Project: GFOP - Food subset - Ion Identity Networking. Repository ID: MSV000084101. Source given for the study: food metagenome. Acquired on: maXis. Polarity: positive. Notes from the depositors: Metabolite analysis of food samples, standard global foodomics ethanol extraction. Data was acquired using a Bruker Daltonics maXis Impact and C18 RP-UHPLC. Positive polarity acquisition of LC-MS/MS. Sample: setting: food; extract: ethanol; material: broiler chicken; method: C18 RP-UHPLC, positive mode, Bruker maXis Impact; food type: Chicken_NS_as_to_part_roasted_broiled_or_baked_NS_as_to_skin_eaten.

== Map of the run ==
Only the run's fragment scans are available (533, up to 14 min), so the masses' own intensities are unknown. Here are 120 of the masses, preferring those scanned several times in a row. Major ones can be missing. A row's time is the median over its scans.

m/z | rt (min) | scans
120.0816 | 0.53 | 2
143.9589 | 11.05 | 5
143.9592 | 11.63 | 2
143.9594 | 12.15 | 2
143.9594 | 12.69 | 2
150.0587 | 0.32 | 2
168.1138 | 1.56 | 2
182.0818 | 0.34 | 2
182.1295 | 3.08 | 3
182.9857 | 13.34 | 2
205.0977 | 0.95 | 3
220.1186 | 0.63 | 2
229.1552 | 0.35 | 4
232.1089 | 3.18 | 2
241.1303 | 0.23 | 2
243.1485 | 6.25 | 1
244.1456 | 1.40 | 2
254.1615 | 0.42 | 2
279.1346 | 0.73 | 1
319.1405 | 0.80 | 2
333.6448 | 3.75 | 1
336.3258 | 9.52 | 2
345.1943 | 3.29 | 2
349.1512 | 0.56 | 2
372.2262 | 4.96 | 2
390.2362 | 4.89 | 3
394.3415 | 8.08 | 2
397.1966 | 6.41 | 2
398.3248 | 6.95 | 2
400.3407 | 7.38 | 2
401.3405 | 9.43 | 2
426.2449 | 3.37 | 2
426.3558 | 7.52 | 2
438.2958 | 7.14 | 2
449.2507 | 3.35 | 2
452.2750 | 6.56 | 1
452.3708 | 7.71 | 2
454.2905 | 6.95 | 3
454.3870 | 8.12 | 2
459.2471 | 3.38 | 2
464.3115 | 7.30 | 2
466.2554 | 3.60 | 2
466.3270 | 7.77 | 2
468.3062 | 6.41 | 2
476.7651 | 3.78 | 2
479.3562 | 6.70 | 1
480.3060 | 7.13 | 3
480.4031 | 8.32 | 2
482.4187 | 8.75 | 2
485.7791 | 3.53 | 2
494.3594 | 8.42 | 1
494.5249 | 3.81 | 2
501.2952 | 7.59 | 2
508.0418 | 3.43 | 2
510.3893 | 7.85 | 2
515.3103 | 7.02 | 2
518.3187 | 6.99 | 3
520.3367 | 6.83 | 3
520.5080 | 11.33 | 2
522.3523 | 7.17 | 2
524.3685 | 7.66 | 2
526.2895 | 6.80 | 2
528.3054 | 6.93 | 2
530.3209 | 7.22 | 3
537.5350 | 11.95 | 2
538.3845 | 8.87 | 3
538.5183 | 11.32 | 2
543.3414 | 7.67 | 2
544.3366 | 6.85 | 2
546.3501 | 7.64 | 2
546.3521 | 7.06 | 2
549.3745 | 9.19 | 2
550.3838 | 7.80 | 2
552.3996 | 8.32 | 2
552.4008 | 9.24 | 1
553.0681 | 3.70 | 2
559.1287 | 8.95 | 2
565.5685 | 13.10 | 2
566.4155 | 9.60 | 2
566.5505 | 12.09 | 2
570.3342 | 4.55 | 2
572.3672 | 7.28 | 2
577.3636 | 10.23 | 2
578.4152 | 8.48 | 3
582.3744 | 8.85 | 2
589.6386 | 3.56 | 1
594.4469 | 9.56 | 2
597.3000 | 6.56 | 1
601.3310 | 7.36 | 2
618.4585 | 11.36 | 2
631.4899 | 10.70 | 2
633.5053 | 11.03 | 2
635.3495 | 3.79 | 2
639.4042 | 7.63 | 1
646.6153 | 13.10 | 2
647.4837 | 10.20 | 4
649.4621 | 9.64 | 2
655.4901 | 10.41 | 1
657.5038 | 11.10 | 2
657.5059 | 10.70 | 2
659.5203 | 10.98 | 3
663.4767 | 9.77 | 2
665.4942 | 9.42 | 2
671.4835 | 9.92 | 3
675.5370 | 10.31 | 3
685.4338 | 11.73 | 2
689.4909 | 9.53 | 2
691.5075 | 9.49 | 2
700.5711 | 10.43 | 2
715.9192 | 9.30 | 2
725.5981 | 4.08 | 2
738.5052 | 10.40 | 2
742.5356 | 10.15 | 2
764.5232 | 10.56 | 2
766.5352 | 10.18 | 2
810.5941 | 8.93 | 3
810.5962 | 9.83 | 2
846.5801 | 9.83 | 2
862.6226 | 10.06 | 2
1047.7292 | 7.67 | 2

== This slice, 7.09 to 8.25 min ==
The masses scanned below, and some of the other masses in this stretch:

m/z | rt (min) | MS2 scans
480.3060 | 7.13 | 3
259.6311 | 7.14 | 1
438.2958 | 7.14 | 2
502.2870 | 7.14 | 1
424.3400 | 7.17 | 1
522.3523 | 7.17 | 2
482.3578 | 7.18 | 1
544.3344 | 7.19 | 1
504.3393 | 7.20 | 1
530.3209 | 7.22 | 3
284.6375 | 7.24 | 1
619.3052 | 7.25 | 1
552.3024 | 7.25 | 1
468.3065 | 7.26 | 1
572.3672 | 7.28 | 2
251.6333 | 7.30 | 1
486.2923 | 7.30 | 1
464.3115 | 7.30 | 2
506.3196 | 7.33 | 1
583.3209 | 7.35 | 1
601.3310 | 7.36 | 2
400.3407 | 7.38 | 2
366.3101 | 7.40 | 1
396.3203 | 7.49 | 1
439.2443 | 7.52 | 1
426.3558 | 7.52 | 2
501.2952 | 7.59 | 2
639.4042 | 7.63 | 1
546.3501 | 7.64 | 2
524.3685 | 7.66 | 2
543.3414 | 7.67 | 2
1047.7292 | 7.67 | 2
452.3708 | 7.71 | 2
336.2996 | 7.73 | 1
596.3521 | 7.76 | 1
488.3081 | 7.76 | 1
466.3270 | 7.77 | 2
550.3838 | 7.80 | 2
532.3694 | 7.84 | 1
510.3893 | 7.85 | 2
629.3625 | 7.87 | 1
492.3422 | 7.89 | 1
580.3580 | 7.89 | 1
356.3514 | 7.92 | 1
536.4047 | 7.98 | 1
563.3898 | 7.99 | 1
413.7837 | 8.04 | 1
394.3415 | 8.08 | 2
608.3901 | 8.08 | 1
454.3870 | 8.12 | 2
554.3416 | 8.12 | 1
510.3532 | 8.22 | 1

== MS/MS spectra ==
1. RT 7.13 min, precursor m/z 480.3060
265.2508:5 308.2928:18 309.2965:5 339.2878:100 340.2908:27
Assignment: Fragments are those of a lysophosphatidylethanolamine. Mass fits LPE 18:1, C23H46NO7P, as [M+H]+. The chain is known only by its carbons and double bonds.
Assigned peaks: 265.2508: C18H33O+ | 308.2928: C20H38NO+ (loss of C3H9O6P) | 339.2878: C21H39O3+ (loss of C2H8NO4P)

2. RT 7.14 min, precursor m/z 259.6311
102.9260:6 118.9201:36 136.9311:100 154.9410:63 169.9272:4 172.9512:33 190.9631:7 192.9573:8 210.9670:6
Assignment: Reads as inorganic or metal-containing ion. (p = 0.80)

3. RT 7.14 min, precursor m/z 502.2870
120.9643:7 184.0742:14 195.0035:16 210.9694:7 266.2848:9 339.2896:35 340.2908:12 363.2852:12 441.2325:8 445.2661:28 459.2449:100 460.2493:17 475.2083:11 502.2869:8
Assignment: Elutes with scan 1, and the two masses fit one molecule, C23H46NO7P, as [M+H]+ there and [M+Na]+ here. [M+Na]+ of C23H46NO7P. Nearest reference: LPE 18:1; the fit is partial. The chain is known only by its carbons and double bonds.
Assigned peaks: 195.0035: C3H9NaO6P+ | 363.2852: C21H40NaO3+ (loss of C2H6NO4P) | 459.2449: C21H41NaO7P+ (loss of C2H5N) | 502.2869: C23H46NNaO7P+ (precursor)

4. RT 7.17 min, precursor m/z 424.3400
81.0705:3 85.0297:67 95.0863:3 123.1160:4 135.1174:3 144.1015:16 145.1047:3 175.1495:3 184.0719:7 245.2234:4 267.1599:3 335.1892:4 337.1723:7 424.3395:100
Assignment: [M]+ of CAR 18:2, C25H46NO4. (p = 0.91).
Assigned peaks: 81.0705: C6H9+ | 85.0297: C4H5O2+ | 95.0863: C7H11+ | 123.1160: C9H15+ | 135.1174: C10H15+ | 144.1015: C7H14NO2+ | 175.1495: C13H19+ | 267.1599: C15H23O4+ (loss of C10H23N) | 424.3395: C25H46NO4+ (precursor)

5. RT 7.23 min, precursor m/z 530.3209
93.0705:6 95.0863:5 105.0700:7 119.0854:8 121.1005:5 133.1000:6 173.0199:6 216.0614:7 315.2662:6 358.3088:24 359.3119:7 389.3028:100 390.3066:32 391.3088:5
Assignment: Level 3: LPE 22:4 | C27H48NO7P | [M+H]+.
Assigned peaks: 93.0705: C7H9+ | 95.0863: C7H11+ | 105.0700: C8H9+ | 119.0854: C9H11+ | 121.1005: C9H13+ | 133.1000: C10H13+ | 173.0199: C3H10O6P+ | 315.2662: C22H35O+ | 358.3088: C24H40NO+ (loss of C3H9O6P) | 389.3028: C25H41O3+ (loss of C2H8NO4P)

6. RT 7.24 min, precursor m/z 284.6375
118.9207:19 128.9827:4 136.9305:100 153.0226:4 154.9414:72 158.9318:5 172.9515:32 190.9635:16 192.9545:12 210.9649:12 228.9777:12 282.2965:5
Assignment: Reads as inorganic or metal-containing ion. (p = 0.80)

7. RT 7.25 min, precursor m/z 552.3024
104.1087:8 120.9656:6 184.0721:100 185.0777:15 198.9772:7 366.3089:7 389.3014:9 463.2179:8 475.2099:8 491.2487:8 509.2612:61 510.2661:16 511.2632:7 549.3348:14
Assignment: Appears at about the same time as scan 5, and the two masses fit one molecule, C27H48NO7P, as [M+H]+ there and [M+Na]+ here. That would make the ion C27H48NNaO7P+.
Assigned peaks: 198.9772: C5H5NaO5P+ | 389.3014: C23H42NaO3+ (loss of C4H6NO4P) | 509.2612: C25H43NaO7P+ (loss of C2H5N)

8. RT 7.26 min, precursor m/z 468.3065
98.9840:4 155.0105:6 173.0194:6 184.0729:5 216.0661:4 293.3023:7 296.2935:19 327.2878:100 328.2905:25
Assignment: Lipid: LPE 17:0 (C22H46NO7P, [M+H]+).
Assigned peaks: 98.9840: H4O4P+ | 155.0105: C3H8O5P+ | 296.2935: C19H38NO+ (loss of C3H9O6P) | 327.2878: C20H39O3+ (loss of C2H8NO4P)

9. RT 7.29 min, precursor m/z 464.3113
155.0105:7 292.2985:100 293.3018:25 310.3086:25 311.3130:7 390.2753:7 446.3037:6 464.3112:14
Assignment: C23H47NO6P+; most likely C23H46NO6P as [M+H]+. No structure assigned. (p = 0.99). Likely class: Glycerophospholipids.
Assigned peaks: 155.0105: C3H8O5P+ | 292.2985: C20H38N+ (loss of C3H9O6P) | 310.3086: C20H40NO+ (loss of C3H7O5P) | 390.2753: C20H41NO4P+ (loss of C3H6O2) | 446.3037: C23H45NO5P+ (loss of H2O) | 464.3112: C23H47NO6P+ (precursor)
Ranked candidates for C23H46NO6P [M+H]+: CCCCCC=CCC=CCCCCCCCCNCCOP(=O)(O)OCC(O)CO (in silico): 0.14 | something else: 0.86

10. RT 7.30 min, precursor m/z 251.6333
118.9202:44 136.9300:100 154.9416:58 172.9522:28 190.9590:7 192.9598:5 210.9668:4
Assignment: Reads as inorganic or metal-containing ion. (p = 0.80)

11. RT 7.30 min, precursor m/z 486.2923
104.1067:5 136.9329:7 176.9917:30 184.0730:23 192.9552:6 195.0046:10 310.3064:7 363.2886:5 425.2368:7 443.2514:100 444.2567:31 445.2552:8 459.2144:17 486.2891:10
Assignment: Appears at about the same time as scan 9, and together they fit one molecule, C23H46NO6P, as [M+H]+ there and [M+Na]+ here. Probably LPE O-18:2, C23H46NO6P, as [M+Na]+. (p = 0.84).
Assigned peaks: 104.1067: C5H14NO+ | 176.9917: C3H7NaO5P+ | 363.2886: C21H40NaO3+ (loss of C2H6NO3P) | 443.2514: C21H41NaO6P+ (loss of C2H5N)

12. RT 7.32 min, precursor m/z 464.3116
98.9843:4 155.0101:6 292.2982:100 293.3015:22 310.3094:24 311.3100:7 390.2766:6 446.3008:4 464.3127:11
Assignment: Comes out with scan 11, and together they fit one molecule, C23H46NO6P, as [M+Na]+ there and [M+H]+ here. [M+H]+ of LPE O-18:2, C23H46NO6P; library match, given at the level the spectrum supports. The chain is known only by its carbons and double bonds.
Assigned peaks: 155.0101: C3H8O5P+ | 292.2982: C20H38N+ (loss of C3H9O6P) | 310.3094: C20H40NO+ (loss of C3H7O5P) | 390.2766: C20H41NO4P+ (loss of C3H6O2) | 446.3008: C23H45NO5P+ (loss of H2O) | 464.3127: C23H47NO6P+ (precursor)

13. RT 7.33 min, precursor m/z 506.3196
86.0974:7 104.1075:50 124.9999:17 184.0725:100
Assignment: Fragments are those of a lysophosphatidylcholine. Mass fits LPC 17:2, C25H48NO7P, as [M+H]+.
Assigned peaks: 86.0974: C5H12N+ | 104.1075: C5H14NO+ | 124.9999: C2H6O4P+

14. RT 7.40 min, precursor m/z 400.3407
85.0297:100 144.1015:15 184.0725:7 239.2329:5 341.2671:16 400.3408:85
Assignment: acylcarnitine; CAR 16:0; C23H45NO4; [M+H]+.
Assigned peaks: 85.0297: C4H5O2+ | 144.1015: C7H14NO2+ | 341.2671: C20H37O4+ (loss of C3H9N) | 400.3408: C23H46NO4+ (precursor)

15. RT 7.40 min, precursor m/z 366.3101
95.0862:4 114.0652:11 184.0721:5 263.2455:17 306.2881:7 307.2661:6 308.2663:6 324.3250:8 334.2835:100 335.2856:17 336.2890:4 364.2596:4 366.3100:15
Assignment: Mass differences fit CH4O to 334.2835. By mass alone: 114.0652 C4H8N3O+. Ranked ion formulas (unconfirmed): C21H40N3O2+ 0.20. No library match.

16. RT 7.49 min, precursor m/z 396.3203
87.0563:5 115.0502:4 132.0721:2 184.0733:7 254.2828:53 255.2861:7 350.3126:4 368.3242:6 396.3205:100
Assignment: By mass alone: 87.0563 C3H7N2O+. Ranked ion formulas (unconfirmed): C22H42N3O3+ 0.33. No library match.

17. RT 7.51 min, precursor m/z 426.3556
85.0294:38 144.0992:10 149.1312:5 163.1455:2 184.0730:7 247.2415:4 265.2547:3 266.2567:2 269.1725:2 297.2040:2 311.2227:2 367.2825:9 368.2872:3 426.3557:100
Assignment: C25H47NO4, [M+H]+: CAR 18:1 or an isomer (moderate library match). Class: acylcarnitine.
Assigned peaks: 85.0294: C4H5O2+ | 247.2415: C18H31+ (loss of C7H17NO4) | 265.2547: C18H33O+ (loss of C7H15NO3) | 311.2227: C18H31O4+ (loss of C7H17N) | 367.2825: C22H39O4+ (loss of C3H9N) | 426.3557: C25H48NO4+ (precursor)

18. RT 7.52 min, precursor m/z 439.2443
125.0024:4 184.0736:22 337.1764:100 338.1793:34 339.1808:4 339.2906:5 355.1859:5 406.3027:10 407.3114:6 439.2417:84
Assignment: C25H36NaO5+; most likely C25H36O5 as [M+Na]+. No structure assigned. (p = 0.94).
Assigned peaks: 337.1764: C20H26NaO3+ (loss of C5H10O2) | 355.1859: C20H28NaO4+ (loss of C5H8O) | 439.2417: C25H36NaO5+ (precursor)

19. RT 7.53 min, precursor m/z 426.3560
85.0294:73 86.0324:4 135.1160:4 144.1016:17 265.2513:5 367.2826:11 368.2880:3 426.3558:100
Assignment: [M+H]+ of CAR 18:1, C25H47NO4; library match, given at the level the spectrum supports. Double-bond position and branching are not determined.
Assigned peaks: 85.0294: C4H5O2+ | 135.1160: C10H15+ | 144.1016: C7H14NO2+ | 265.2513: C18H33O+ (loss of C7H15NO3) | 367.2826: C22H39O4+ (loss of C3H9N) | 426.3558: C25H48NO4+ (precursor)

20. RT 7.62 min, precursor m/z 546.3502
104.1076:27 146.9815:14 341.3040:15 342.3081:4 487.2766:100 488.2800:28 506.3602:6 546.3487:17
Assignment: LPC 18:0, C26H54NO7P, [M+Na]+ (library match).
Assigned peaks: 104.1076: C5H14NO+ | 146.9815: C2H5NaO4P+ | 341.3040: C21H41O3+ | 487.2766: C23H45NaO7P+ (loss of C3H9N)

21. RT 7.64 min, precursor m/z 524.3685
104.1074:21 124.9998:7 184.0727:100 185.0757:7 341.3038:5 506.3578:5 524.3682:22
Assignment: Appears at about the same time as scan 20, and together they fit one molecule, C26H54NO7P, as [M+Na]+ there and [M+H]+ here. Level 3: LPC 18:0 | C26H54NO7P | [M+H]+. The spectrum gives chain length, not branching or attachment site.
Assigned peaks: 104.1074: C5H14NO+ | 124.9998: C2H6O4P+ | 341.3038: C21H41O3+ (loss of C5H14NO4P) | 506.3578: C26H53NO6P+ (loss of H2O) | 524.3682: C26H55NO7P+ (precursor)

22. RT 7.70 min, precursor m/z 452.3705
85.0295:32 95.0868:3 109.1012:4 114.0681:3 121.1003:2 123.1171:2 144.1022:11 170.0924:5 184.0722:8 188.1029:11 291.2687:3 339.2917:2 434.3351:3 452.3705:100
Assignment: CAR 20:2, C27H49NO4, [M+H]+; acylcarnitine by its class-specific fragments.
Assigned peaks: 85.0295: C4H5O2+ | 95.0868: C7H11+ | 109.1012: C8H13+ | 121.1003: C9H13+ | 123.1171: C9H15+ | 144.1022: C7H14NO2+ | 291.2687: C20H35O+ (loss of C7H15NO3) | 452.3705: C27H50NO4+ (precursor)

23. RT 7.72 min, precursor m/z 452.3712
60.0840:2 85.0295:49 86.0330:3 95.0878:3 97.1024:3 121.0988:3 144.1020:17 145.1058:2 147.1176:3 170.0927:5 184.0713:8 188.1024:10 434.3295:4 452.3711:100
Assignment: Level 3: CAR 20:2 | C27H49NO4 | [M+H]+.
Assigned peaks: 85.0295: C4H5O2+ | 97.1024: C7H13+ | 144.1020: C7H14NO2+ | 147.1176: C11H15+ | 452.3711: C27H50NO4+ (precursor)

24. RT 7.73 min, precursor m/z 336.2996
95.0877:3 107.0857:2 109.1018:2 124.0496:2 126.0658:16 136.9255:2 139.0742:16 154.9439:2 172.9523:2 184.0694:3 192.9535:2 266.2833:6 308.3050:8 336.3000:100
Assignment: C20H38N3O+; most likely C20H37N3O as [M+H]+. No structure assigned. (p = 0.73).
Assigned peaks: 107.0857: C8H11+ | 109.1018: C8H13+ | 124.0496: C5H6N3O+ | 126.0658: C5H8N3O+ | 139.0742: C6H9N3O+• | 266.2833: C18H36N+ (loss of C2H2N2O) | 308.3050: C19H38N3+ (loss of CO) | 336.3000: C20H38N3O+ (precursor)

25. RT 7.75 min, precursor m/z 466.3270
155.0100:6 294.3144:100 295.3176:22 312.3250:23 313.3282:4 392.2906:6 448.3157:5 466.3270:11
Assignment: C23H49NO6P+; most likely C23H48NO6P as [M+H]+. No structure assigned. (p = 0.98). Likely class: Glycerophospholipids.
Assigned peaks: 155.0100: C3H8O5P+ | 294.3144: C20H40N+ (loss of C3H9O6P) | 312.3250: C20H42NO+ (loss of C3H7O5P) | 392.2906: C20H43NO4P+ (loss of C3H6O2) | 448.3157: C23H47NO5P+ (loss of H2O) | 466.3270: C23H49NO6P+ (precursor)
Ranked candidates for C23H48NO6P [M+H]+: CCCCCCCCC=CCCCCCCCCNCCOP(=O)(O)OCC(O)CO (in silico): 0.09 | something else: 0.91

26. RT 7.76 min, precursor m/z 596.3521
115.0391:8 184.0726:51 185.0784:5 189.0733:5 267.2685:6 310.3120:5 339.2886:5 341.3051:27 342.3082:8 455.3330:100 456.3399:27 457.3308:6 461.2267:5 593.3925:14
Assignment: Composition C28H55NO10P+; not identified further.

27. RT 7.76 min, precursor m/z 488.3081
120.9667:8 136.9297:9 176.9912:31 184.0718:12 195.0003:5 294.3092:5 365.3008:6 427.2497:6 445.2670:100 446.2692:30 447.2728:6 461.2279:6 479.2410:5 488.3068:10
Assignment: Elutes with scan 25, and together they fit one molecule, C23H48NO6P, as [M+H]+ there and [M+Na]+ here. Tentatively the lipid LPE O-18:1 (C23H48NO6P, [M+Na]+). (p = 0.68).
Assigned peaks: 176.9912: C3H7NaO5P+ | 365.3008: C21H42NaO3+ (loss of C2H6NO3P) | 445.2670: C21H43NaO6P+ (loss of C2H5N) | 488.3068: C23H48NNaO6P+ (precursor)

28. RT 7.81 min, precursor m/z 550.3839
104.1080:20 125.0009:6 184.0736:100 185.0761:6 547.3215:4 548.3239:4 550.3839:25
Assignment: [M+H]+ of LPC 20:1, C28H56NO7P (rule-based lipid annotation). The chain is known only by its carbons and double bonds.
Assigned peaks: 104.1080: C5H14NO+ | 125.0009: C2H6O4P+ | 550.3839: C28H57NO7P+ (precursor)

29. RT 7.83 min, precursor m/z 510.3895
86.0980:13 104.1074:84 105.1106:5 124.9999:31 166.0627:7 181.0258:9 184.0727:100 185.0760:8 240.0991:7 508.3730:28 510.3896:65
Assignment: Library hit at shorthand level: LPC O-18:0 | C26H56NO6P | [M+H]+.
Assigned peaks: 104.1074: C5H14NO+ | 124.9999: C2H6O4P+ | 510.3896: C26H57NO6P+ (precursor)

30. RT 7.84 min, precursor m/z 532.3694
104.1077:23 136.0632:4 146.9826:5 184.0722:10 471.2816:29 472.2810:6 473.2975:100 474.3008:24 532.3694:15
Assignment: Elutes with scan 29, and the two masses fit one molecule, C26H56NO6P, as [M+H]+ there and [M+Na]+ here. C26H56NO6P, [M+Na]+: LPC O-18:0 or an isomer (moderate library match). Branching and the place of the chain on the backbone are not determined.
Assigned peaks: 104.1077: C5H14NO+ | 146.9826: C2H5NaO4P+ | 473.2975: C23H47NaO6P+ (loss of C3H9N) | 532.3694: C26H56NNaO6P+ (precursor)

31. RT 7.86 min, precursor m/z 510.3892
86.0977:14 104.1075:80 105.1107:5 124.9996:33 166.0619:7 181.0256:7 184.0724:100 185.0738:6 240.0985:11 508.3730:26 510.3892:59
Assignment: [M+H]+ of LPC O-18:0, C26H56NO6P; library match, given at the level the spectrum supports.
Assigned peaks: 104.1075: C5H14NO+ | 124.9996: C2H6O4P+ | 166.0619: C5H13NO3P+ | 510.3892: C26H57NO6P+ (precursor)

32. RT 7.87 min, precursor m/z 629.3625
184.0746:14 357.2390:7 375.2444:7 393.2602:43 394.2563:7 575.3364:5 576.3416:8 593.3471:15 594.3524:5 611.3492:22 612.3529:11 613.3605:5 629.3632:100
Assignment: Mass differences fit 2 H2O to 593.3471, 3 H2O to 575.3364. Ranked ion formulas (unconfirmed): C31H53N2O11+ 0.63. The first would be C31H52N2O11 as [M+H]+. Assuming C31H53N2O11+: peaks explained: 611.3492 C31H51N2O10+, 593.3471 C31H49N2O9+, 575.3364 C31H47N2O8+, 393.2602 C18H37N2O7+, 357.2390 C18H33N2O5+. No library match.

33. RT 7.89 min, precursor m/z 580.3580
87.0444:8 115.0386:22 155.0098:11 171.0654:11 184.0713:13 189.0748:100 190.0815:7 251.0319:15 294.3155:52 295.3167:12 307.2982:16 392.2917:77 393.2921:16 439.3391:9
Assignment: Composition C28H55NO9P+; not identified further. (p = 0.93). Likely class: Glycerophospholipids.
Assigned peaks: 87.0444: C4H7O2+ | 115.0386: C5H7O3+ | 155.0098: C3H8O5P+ | 171.0654: C8H11O4+ | 189.0748: C8H13O5+ | 251.0319: C8H12O7P+ | 294.3155: C20H40N+ | 307.2982: C21H39O+ | 392.2917: C20H43NO4P+ (loss of C8H12O5) | 439.3391: C26H47O5+ (loss of C2H8NO4P)

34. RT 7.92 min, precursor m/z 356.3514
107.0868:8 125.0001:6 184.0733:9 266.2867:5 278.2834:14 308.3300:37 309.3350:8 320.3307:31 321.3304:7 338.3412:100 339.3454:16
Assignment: C22H46NO2+; most likely C22H45NO2 as [M+H]+. No structure assigned. (p = 0.95).
Assigned peaks: 107.0868: C8H11+ | 278.2834: C19H36N+ | 308.3300: C21H42N+ (loss of CH4O2) | 320.3307: C22H42N+ (loss of 2 H2O) | 338.3412: C22H44NO+ (loss of H2O)

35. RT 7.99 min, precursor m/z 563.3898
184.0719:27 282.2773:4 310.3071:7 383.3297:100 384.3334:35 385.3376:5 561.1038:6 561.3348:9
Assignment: C33H55O7+; most likely C33H54O7 as [M+H]+. No structure assigned. (p = 0.89). Likely class: Steroids and steroid derivatives.
Assigned peaks: 383.3297: C27H43O+ (loss of C6H12O6)

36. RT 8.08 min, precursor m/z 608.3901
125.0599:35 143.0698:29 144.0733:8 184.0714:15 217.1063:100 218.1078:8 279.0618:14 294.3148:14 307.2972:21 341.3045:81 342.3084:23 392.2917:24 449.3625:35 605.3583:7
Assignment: Tentative composition C30H59NO9P+. (p = 0.60).
Assigned peaks: 125.0599: C7H9O2+ | 143.0698: C7H11O3+ | 217.1063: C10H17O5+ | 279.0618: C10H16O7P+ | 294.3148: C20H40N+ | 307.2972: C21H39O+ | 341.3045: C21H41O3+ | 392.2917: C20H43NO4P+ | 449.3625: C28H49O4+

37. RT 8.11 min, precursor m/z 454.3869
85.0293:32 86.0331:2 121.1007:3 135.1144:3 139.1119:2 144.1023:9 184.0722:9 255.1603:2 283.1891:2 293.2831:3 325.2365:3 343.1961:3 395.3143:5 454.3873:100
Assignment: CAR 20:1, C27H51NO4, [M+H]+; acylcarnitine by its class-specific fragments.
Assigned peaks: 85.0293: C4H5O2+ | 121.1007: C9H13+ | 139.1119: C9H15O+ | 144.1023: C7H14NO2+ | 255.1603: C14H23O4+ (loss of C13H29N) | 283.1891: C16H27O4+ (loss of C11H25N) | 293.2831: C20H37O+ (loss of C7H15NO3) | 325.2365: C19H33O4+ (loss of C8H19N) | 395.3143: C24H43O4+ (loss of C3H9N)

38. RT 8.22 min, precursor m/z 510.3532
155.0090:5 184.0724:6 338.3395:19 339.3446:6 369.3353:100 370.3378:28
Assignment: Composition C25H53NO7P+; not identified further. (p = 1.00). Likely class: Glycerophospholipids.
Assigned peaks: 338.3395: C22H44NO+ (loss of C3H9O6P) | 369.3353: C23H45O3+ (loss of C2H8NO4P)

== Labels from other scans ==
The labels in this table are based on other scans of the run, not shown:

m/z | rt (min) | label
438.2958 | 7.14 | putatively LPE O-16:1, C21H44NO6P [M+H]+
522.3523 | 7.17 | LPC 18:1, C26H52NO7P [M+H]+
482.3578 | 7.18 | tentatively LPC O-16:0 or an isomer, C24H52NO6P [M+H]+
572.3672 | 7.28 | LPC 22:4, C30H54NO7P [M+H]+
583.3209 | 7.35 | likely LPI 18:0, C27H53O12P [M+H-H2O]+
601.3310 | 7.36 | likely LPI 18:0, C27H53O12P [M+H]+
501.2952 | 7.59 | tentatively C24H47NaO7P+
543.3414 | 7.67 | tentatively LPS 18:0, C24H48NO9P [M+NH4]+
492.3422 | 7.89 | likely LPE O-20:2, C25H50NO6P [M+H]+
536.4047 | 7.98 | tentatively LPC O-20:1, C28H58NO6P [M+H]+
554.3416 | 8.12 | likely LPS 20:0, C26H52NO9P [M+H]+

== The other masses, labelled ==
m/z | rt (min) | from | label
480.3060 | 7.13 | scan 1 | LPE 18:1, C23H46NO7P [M+H]+
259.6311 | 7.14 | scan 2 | probably an inorganic or metal-containing ion
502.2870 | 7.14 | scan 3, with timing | probably [M+Na]+ of the molecule that gives 480.3060 (LPE 18:1)
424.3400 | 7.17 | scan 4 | CAR 18:2, C25H46NO4 [M]+
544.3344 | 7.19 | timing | probably [M+Na]+ of the molecule that gives 522.3523 (LPC 18:1)
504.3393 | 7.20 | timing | probably [M+Na]+ of the molecule that gives 482.3578 (tentatively LPC O-16:0 or an isomer)
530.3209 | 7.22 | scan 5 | LPE 22:4, C27H48NO7P [M+H]+
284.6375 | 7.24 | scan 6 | probably an inorganic or metal-containing ion
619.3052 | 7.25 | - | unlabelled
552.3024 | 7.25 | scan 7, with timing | probably [M+Na]+ of the molecule that gives 530.3209 (LPE 22:4)
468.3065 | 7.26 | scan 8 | LPE 17:0, C22H46NO7P [M+H]+
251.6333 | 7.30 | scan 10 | probably an inorganic or metal-containing ion
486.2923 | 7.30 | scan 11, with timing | probably [M+Na]+ of the molecule that gives 464.3115 (putatively LPE O-18:2)
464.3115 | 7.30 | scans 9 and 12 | putatively LPE O-18:2, C23H46NO6P [M+H]+
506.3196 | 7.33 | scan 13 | LPC 17:2, C25H48NO7P [M+H]+
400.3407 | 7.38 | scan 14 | CAR 16:0, C23H45NO4 [M+H]+
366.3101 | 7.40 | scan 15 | unlabelled
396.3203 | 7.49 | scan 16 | unlabelled
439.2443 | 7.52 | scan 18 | probably C25H36O5 [M+Na]+
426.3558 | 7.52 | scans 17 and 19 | putatively CAR 18:1, C25H47NO4 [M+H]+
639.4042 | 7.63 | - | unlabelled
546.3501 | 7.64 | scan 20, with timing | probably [M+Na]+ of the molecule that gives 524.3685 (LPC 18:0)
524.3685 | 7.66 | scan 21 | LPC 18:0, C26H54NO7P [M+H]+
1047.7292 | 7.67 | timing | probably [2M+H]+ of the molecule that gives 524.3685 (LPC 18:0)
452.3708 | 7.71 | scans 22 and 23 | CAR 20:2, C27H49NO4 [M+H]+
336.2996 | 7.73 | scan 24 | probably C20H37N3O [M+H]+
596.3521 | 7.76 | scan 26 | probably C28H55NO10P+
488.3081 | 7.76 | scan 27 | tentatively LPE O-18:1, C23H48NO6P [M+Na]+
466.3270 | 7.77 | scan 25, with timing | probably [M+H]+ of the molecule that gives 488.3081 (tentatively LPE O-18:1)
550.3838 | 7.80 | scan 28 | LPC 20:1, C28H56NO7P [M+H]+
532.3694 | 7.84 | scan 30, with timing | probably [M+Na]+ of the molecule that gives 510.3893 (putatively LPC O-18:0)
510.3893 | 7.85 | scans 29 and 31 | putatively LPC O-18:0, C26H56NO6P [M+H]+
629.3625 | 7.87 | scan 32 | unlabelled
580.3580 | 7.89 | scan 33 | C28H55NO9P+
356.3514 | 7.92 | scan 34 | probably C22H45NO2 [M+H]+
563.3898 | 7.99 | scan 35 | probably C33H54O7 [M+H]+
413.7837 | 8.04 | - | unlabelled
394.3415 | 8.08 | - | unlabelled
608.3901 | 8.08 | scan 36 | tentatively C30H59NO9P+
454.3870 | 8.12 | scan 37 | CAR 20:1, C27H51NO4 [M+H]+
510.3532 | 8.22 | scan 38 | C25H53NO7P+

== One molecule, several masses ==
- At 7.13 min, 2 masses probably come from one molecule, LPE 18:1 (C23H46NO7P): 480.3060 [M+H]+ and 502.2870 [M+Na]+.
- At 7.17 min, 2 masses probably come from one molecule, LPC 18:1 (C26H52NO7P): 522.3523 [M+H]+ and 544.3344 [M+Na]+.
- At 7.18 min, 2 masses probably come from one molecule, tentatively LPC O-16:0 or an isomer (C24H52NO6P): 482.3578 [M+H]+ and 504.3393 [M+Na]+.
- At 7.22 min, 2 masses probably come from one molecule, LPE 22:4 (C27H48NO7P): 530.3209 [M+H]+ and 552.3024 [M+Na]+.
- At 7.30 min, 2 masses probably come from one molecule, putatively LPE O-18:2 (C23H46NO6P): 464.3115 [M+H]+ and 486.2923 [M+Na]+.
- At 7.66 min, 3 masses probably come from one molecule, LPC 18:0 (C26H54NO7P): 524.3685 [M+H]+, 546.3501 [M+Na]+ and 1047.7292 [2M+H]+.
- At 7.76 min, 2 masses probably come from one molecule, tentatively LPE O-18:1 (C23H48NO6P): 488.3081 [M+Na]+ and 466.3270 [M+H]+.
- At 7.85 min, 2 masses probably come from one molecule, putatively LPC O-18:0 (C26H56NO6P): 510.3893 [M+H]+ and 532.3694 [M+Na]+.